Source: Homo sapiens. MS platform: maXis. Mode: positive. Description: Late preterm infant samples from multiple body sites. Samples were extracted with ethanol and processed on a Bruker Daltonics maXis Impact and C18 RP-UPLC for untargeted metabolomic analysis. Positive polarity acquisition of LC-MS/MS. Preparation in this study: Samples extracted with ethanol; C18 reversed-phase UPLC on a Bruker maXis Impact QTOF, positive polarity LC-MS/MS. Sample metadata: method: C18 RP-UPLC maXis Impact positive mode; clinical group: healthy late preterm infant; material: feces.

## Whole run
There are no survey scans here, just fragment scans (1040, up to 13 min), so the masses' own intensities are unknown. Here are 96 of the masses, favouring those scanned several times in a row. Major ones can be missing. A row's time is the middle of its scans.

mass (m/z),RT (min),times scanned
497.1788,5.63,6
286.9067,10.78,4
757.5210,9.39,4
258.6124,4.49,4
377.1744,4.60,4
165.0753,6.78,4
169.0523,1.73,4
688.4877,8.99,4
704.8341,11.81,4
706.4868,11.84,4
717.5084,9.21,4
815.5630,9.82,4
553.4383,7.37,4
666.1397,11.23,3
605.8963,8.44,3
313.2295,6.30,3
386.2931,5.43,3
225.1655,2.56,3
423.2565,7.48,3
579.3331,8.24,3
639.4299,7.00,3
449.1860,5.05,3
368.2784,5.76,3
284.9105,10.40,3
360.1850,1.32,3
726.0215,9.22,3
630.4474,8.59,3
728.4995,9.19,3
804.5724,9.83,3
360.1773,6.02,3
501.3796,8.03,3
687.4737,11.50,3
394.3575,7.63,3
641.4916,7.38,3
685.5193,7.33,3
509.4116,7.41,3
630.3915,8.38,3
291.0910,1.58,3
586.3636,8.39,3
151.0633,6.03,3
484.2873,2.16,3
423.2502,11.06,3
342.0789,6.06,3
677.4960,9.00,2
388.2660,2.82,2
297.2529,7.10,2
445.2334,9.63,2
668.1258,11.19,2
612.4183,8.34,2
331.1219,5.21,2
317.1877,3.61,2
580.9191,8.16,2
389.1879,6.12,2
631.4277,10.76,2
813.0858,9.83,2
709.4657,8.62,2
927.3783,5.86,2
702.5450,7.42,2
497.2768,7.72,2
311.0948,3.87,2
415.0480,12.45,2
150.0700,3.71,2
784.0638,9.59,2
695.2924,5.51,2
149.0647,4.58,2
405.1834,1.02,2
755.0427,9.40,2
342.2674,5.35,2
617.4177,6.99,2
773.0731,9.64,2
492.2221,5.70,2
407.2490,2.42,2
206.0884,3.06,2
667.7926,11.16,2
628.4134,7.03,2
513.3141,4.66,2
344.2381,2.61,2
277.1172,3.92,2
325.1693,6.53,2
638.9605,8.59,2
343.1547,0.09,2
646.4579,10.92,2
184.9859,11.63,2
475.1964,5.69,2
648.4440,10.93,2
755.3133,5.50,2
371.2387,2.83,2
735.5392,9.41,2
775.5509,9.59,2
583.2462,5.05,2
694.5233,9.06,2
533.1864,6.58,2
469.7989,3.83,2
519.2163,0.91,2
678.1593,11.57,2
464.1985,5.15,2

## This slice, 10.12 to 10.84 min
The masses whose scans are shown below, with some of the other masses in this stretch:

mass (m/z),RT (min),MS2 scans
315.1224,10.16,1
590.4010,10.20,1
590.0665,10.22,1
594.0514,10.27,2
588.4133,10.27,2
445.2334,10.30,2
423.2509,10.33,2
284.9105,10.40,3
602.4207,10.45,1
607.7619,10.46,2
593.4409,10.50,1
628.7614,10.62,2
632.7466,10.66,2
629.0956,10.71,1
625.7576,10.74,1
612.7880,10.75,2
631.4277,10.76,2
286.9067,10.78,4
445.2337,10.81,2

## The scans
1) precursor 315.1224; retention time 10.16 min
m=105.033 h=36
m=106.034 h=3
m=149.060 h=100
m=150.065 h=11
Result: [M+H]+ of C18H18O5; probably Diethylene glycol dibenzoate, O=C(OCCOCCOC(=O)c1ccccc1)c1ccccc1 or a near isomer.
Fragment ions: 105.033: C7H5O+; 149.060: C9H9O2+
Possible structures for C18H18O5 [M+H]+ (probability): Diethylene glycol dibenzoate, O=C(OCCOCCOC(=O)c1ccccc1)c1ccccc1 (0.42); something else (0.58)

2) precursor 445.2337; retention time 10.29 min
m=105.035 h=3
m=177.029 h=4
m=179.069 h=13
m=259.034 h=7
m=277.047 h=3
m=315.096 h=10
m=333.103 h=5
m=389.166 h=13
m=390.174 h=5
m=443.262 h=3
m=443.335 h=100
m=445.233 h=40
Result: Best ion formula, uncertain: C20H39NaO7P+. Much of the strong signal is not assigned to this ion.

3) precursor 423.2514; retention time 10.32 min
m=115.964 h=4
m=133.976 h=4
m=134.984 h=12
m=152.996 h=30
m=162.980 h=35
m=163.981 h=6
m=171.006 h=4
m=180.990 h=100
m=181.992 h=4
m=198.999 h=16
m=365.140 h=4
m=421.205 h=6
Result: Likely formula C20H39O7P ([M+H]+, ion C20H40O7P+). A better scan would help confirm this.
Fragment ions: 134.984: C3H4O4P+; 152.996: C3H6O5P+; 162.980: C4H4O5P+; 171.006: C3H8O6P+; 180.990: C4H6O6P+; 198.999: C4H8O7P+
Possible structures for C20H39O7P [M+H]+ (probability): dibutyl 2-dibutoxyphosphorylbutanedioate, CCCCOC(=O)CC(C(=O)OCCCC)P(=O)(OCCCC)OCCCC (0.30); (1,4-dioctoxy-1,4-dioxobutan-2-yl)phosphonic acid, CCCCCCCCOC(=O)CC(C(=O)OCCCCCCCC)P(=O)(O)O (0.11); something else (0.59)

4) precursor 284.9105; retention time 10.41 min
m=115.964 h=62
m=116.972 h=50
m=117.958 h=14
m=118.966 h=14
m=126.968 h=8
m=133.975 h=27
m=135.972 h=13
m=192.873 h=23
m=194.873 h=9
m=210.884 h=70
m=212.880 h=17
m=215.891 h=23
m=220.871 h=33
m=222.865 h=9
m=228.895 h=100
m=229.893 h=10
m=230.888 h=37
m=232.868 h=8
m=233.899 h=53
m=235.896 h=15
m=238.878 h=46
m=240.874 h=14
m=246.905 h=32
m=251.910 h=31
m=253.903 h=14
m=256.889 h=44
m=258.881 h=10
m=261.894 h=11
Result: Reads as inorganic or metal-containing ion.

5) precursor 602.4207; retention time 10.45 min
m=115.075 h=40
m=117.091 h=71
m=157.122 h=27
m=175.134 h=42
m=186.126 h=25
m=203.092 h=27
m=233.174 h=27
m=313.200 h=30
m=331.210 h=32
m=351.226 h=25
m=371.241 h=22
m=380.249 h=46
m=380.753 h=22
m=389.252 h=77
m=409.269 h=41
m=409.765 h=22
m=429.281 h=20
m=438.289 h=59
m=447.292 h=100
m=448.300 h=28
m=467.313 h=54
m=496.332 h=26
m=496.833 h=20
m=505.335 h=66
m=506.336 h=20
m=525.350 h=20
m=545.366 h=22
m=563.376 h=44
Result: Candidate ion formulas, none certain: C32H61NO7P+ 0.16.

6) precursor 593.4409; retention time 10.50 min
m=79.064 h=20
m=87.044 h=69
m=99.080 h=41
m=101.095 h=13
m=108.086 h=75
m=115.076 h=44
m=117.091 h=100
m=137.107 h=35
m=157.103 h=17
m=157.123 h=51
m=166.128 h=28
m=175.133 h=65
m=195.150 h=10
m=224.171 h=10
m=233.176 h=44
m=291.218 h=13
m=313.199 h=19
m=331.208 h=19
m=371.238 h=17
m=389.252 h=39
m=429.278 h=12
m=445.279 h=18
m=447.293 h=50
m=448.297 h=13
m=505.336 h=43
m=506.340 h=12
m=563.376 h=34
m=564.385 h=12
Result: Small ions: 87.044 C4H7O2+.

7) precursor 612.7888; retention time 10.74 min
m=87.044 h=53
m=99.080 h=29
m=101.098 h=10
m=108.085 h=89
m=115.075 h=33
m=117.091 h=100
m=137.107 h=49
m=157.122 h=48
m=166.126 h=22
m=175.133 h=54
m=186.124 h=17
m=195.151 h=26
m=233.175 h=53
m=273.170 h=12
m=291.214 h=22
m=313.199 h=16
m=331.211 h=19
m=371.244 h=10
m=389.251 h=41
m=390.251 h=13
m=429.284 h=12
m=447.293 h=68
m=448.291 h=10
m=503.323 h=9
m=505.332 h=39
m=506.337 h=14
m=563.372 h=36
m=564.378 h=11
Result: Small ions: 101.098 C6H13O+, 87.044 C4H7O2+.

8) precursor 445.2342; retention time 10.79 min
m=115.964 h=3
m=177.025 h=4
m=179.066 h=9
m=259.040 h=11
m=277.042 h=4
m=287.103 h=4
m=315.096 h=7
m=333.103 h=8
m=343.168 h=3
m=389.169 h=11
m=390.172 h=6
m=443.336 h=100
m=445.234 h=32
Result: Composition C20H39NaO7P+; not identified further. Another ion of the same compound would help confirm this. Much of the strong signal is not assigned to this ion.

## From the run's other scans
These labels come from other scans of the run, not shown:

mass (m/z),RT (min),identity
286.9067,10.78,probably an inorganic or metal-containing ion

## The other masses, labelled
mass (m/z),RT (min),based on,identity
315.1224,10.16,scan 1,"likely Diethylene glycol dibenzoate or an isomer, C18H18O5 [M+H]+, usually a lab contaminant"
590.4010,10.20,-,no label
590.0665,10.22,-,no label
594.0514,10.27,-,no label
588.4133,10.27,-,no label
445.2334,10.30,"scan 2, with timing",probably [M+Na]+ of the molecule that gives 423.2509 (C20H39O7P)
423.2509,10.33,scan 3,probably C20H39O7P [M+H]+
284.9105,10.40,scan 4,probably an inorganic or metal-containing ion
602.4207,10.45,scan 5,no label
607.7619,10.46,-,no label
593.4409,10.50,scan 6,no label
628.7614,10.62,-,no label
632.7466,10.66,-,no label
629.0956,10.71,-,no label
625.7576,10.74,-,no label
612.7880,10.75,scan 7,no label
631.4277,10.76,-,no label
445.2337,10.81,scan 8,probably C20H39NaO7P+ (the spectrum may be mixed)

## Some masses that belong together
- At 10.33 min, 2 masses probably come from one molecule, C20H39O7P: 423.2509 [M+H]+ and 445.2334 [M+Na]+.